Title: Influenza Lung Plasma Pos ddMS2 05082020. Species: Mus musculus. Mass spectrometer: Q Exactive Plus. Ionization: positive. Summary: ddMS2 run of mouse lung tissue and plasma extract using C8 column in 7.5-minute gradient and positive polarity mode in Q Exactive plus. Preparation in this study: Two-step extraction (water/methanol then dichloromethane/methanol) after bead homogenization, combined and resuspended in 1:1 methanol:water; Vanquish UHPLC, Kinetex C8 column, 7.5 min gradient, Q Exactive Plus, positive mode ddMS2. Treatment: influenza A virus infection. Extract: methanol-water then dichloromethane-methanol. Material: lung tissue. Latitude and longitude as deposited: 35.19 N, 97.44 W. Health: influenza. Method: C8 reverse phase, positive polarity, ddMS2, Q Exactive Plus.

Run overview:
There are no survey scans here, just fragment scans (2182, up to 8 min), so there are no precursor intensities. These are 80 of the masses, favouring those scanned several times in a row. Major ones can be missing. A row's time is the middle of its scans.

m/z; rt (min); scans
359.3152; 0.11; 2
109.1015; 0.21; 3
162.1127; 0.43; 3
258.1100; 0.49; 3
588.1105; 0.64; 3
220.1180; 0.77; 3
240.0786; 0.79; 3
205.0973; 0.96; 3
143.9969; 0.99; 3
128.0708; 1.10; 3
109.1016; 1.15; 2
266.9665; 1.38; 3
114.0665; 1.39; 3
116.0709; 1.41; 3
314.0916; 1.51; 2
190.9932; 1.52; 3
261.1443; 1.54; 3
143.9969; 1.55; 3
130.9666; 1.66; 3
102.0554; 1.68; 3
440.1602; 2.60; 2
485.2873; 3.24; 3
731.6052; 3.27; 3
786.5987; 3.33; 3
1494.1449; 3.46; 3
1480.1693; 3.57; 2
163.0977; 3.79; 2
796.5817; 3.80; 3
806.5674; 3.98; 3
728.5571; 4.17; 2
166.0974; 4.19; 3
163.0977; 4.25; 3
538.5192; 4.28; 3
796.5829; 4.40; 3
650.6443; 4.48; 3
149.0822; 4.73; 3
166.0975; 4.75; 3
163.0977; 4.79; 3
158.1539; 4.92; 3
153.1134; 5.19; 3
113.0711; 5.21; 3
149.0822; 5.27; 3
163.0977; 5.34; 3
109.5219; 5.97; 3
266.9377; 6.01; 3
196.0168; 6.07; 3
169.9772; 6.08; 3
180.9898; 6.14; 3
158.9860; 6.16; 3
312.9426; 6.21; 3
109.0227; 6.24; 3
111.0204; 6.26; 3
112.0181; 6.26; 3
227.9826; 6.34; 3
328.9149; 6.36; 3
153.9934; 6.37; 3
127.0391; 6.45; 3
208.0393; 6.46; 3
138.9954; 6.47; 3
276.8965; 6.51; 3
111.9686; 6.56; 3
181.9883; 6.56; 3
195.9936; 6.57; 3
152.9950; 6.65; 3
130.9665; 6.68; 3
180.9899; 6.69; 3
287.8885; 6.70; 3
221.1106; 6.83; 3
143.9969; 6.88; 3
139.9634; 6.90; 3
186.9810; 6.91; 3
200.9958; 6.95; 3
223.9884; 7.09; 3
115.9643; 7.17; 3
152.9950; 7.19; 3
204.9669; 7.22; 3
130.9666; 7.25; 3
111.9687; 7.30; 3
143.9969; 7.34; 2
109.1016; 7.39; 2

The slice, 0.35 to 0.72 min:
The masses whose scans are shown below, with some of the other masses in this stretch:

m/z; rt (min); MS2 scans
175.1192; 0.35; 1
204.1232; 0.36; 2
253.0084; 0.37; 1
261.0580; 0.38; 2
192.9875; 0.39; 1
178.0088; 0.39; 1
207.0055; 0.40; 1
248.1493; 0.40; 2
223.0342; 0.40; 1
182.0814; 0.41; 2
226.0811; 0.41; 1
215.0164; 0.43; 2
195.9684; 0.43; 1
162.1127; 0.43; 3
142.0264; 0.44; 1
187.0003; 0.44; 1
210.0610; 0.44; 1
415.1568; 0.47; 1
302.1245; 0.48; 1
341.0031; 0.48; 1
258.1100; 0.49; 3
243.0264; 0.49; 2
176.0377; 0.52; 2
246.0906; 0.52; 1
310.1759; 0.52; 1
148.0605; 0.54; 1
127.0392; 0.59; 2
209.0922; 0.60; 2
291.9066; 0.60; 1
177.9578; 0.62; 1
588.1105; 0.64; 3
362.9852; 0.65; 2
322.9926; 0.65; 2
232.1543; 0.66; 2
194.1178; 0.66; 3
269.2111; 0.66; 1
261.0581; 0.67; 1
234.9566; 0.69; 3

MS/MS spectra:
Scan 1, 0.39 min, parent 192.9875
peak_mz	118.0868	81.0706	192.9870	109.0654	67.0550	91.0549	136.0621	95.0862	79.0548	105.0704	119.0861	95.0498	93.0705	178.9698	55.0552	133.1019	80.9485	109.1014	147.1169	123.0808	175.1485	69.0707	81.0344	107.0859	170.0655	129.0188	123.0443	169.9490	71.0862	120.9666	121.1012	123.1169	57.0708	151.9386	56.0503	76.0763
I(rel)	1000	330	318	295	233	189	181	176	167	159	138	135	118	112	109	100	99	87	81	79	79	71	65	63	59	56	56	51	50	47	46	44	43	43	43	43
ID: No confident formula. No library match.

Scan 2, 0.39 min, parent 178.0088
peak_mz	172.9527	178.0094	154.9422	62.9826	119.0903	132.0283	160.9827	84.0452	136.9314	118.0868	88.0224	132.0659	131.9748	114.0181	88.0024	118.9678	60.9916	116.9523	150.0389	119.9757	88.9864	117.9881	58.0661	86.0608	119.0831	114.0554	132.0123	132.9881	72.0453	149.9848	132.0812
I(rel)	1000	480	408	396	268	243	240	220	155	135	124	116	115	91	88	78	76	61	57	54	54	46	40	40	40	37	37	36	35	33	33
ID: Reads as inorganic or metal-containing ion. This scan alone may not settle the call.

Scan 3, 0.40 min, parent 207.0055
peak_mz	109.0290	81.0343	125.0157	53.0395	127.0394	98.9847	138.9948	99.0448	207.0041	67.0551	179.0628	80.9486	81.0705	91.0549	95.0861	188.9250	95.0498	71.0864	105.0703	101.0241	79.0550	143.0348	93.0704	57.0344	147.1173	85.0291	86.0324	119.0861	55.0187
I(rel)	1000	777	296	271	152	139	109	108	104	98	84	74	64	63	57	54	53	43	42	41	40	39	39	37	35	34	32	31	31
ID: Precursor loses HPO3 to 127.0394, H3PO4 to 109.0290. Ion formula probably C6H8O6P+. Another ion of the same compound would help confirm this.

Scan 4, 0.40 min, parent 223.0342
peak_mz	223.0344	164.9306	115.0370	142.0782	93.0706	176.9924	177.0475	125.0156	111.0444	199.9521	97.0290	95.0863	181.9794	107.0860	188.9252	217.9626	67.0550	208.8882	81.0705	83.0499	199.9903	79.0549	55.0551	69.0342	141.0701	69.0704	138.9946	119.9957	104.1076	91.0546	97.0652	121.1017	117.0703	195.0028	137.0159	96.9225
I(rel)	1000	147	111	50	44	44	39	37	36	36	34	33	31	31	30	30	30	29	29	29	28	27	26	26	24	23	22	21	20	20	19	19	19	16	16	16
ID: Precursor loses C2H6O to 176.9924. Ion formula probably C5H13NaO6P+. This spectrum alone may not be enough to confirm it.

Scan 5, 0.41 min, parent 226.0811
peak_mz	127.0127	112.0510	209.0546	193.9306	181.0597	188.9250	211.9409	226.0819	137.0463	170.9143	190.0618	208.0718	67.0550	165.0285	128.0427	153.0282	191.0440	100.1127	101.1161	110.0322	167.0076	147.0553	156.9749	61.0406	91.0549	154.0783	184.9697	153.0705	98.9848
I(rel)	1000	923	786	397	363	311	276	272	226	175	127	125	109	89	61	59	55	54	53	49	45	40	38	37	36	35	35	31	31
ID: Precursor loses NH3 to 209.0546, H2O to 208.0718, 2 H2O to 190.0618, CH3NO to 181.0597. Ion formula probably C9H12N3O4+. This spectrum alone may not be enough to confirm it.

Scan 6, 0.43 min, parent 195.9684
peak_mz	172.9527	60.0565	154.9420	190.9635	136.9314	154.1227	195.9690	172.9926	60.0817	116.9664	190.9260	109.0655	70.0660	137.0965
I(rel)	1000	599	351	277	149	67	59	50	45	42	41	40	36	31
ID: Reads as inorganic or metal-containing ion.

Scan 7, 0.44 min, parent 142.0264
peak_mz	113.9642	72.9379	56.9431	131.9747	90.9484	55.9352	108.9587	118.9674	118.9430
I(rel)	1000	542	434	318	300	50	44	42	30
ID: Reads as inorganic or metal-containing ion.

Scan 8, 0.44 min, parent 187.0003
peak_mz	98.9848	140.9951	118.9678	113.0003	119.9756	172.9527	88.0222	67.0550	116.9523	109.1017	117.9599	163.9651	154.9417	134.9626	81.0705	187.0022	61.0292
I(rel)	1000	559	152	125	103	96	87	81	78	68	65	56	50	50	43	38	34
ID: Precursor loses CH2O2 to 140.9951, C2H2O3 to 113.0003. Fragment formulas: 140.9951 C2H6O5P+, 113.0003 CH6O4P+, 98.9848 H4O4P+. [M+H]+ of C3H7O7P; best candidate, uncertain: 3-phosphoglyceric acid, O=C(O)C(O)COP(=O)(O)O. Likely class: Organooxygen compounds.
Structure candidates for C3H7O7P [M+H]+, most likely first: 3-phosphoglyceric acid, O=C(O)C(O)COP(=O)(O)O: 0.57; 2-phosphoglyceric acid, O=C(O)C(CO)OP(=O)(O)O: 0.15; none of these: 0.28

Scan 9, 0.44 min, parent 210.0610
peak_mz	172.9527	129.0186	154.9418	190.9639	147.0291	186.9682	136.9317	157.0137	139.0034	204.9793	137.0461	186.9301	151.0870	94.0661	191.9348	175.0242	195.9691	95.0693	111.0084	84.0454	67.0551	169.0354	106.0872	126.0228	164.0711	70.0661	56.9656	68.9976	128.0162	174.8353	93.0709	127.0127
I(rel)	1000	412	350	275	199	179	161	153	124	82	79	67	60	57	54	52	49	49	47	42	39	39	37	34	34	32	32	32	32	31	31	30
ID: Ion formula C6H12NO7+; adduct and structure open. This scan alone may not settle the call. Some main peaks are unassigned, so the spectrum may be mixed.

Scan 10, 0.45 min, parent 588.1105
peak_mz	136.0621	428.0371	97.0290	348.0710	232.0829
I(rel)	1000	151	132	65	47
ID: Likely CCOC1OC(COP(=O)(O)OP(=O)(O)OCC2OC(n3cnc4c(N)ncnc43)C(O)C2O)C(O)C1O or a close isomer (C17H27N5O14P2, [M+H]+). Likely class: Purine nucleotides.

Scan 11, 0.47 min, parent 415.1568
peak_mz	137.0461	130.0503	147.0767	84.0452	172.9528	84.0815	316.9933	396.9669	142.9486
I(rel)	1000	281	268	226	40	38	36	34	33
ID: Small ions: 147.0767 C5H11N2O3+, 130.0503 C5H8NO3+, 84.0452 C4H6NO+. Often a marker: 84.0452 (glutamate or glutamine fragment); isomers are possible. Ranked ion formulas (unconfirmed): C15H23N6O8+, score 0.42. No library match.

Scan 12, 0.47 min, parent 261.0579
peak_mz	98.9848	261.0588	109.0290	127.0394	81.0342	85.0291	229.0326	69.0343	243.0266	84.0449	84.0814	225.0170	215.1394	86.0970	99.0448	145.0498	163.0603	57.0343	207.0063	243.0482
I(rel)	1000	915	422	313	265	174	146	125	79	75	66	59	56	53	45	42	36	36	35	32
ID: Precursor loses CH4O to 229.0326. Ion C8H14NaO8+, likely [M+Na]+ of C8H14O8; structure open. This scan alone may not settle the call.
Structure candidates for C8H14O8 [M+Na]+, most likely first: mucic acid dimethyl ester, COC(=O)C(O)C(O)C(O)C(O)C(=O)OC: 0.17; none of these: 0.83

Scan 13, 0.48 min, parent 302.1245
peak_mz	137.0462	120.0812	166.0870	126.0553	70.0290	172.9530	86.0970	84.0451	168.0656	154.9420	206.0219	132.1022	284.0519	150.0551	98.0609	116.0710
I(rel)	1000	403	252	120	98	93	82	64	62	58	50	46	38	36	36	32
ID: Small ions: 120.0812 C8H10N+, 86.0970 C5H12N+, 84.0451 C4H6NO+, 70.0290 C3H4NO+. Often a marker: 120.0812 (phenylalanine immonium); isomers are possible. Ranked ion formulas (unconfirmed): C14H24NO2S2+, score 0.30. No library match.

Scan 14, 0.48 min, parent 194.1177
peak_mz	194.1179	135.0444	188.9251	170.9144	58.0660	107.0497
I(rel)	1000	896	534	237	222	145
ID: Precursor loses C3H9N to 135.0444. Fragments: 135.0444 C8H7O2+, 107.0497 C7H7O+, 58.0660 C3H8N+. [M]+ of C11H16NO2; a weak lead is (4-carboxyphenyl)methyl-trimethylazanium, C[N+](C)(C)Cc1ccc(C(=O)O)cc1 or something close to it.
Structure candidates for C11H16NO2 [M]+, most likely first: (4-carboxyphenyl)methyl-trimethylazanium, C[N+](C)(C)Cc1ccc(C(=O)O)cc1: 0.46; (3-carboxyphenyl)methyl-trimethylazanium, C[N+](C)(C)Cc1cccc(C(=O)O)c1: 0.03; none of these: 0.51

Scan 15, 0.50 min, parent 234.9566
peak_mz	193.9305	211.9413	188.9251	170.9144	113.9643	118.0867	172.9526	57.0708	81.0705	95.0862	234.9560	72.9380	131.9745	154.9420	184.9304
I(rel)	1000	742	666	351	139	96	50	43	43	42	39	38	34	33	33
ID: Reads as inorganic or metal-containing ion.

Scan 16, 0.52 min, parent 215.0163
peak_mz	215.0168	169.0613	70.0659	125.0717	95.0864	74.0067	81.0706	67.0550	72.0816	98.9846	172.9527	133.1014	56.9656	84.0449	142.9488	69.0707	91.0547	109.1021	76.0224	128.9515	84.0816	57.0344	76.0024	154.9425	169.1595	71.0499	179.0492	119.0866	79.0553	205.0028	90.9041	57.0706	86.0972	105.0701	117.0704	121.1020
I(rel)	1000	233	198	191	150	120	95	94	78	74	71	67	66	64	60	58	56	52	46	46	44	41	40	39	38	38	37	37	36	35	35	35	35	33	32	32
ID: Small ions: 57.0344 C3H5O+. No confident formula. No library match.

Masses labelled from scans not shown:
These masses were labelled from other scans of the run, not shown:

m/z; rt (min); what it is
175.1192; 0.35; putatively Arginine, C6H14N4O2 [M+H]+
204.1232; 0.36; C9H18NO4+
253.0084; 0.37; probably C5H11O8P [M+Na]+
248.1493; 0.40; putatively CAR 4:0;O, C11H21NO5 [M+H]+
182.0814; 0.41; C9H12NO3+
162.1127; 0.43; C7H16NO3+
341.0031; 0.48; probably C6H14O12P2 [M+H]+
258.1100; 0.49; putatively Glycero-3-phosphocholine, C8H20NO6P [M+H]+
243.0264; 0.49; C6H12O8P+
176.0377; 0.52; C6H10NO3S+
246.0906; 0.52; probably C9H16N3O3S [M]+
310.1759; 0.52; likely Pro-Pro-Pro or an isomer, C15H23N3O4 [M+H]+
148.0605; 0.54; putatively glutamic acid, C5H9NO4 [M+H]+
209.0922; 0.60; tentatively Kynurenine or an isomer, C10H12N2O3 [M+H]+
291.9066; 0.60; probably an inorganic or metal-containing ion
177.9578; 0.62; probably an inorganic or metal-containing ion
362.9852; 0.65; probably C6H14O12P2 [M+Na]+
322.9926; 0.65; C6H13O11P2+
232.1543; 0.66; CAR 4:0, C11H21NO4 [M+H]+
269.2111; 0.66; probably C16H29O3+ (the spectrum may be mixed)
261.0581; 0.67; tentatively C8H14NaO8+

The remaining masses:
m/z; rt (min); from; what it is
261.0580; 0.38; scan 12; probably C8H14O8 [M+Na]+
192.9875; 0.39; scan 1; unlabelled
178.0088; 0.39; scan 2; probably an inorganic or metal-containing ion
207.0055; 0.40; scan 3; tentatively C6H8O6P+
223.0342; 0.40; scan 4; tentatively C5H13NaO6P+
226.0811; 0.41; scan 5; tentatively C9H12N3O4+
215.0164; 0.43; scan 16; unlabelled
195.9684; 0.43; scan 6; probably an inorganic or metal-containing ion
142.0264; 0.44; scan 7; probably an inorganic or metal-containing ion
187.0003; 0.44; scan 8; tentatively 3-phosphoglyceric acid, C3H7O7P [M+H]+
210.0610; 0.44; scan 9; probably C6H12NO7+ (the spectrum may be mixed)
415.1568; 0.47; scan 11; unlabelled
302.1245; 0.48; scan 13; unlabelled
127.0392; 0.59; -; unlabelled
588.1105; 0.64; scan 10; likely CCOC1OC(COP(=O)(O)OP(=O)(O)OCC2OC(n3cnc4c(N)ncnc43)C(O)C2O)C(O)C1O or an isomer, C17H27N5O14P2 [M+H]+
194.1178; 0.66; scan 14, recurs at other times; tentatively (4-carboxyphenyl)methyl-trimethylazanium or an isomer, C11H16NO2 [M]+, usually a lab contaminant (perhaps background, or a peak's tail)
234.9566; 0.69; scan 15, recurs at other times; probably an inorganic or metal-containing ion (perhaps background, or a peak's tail)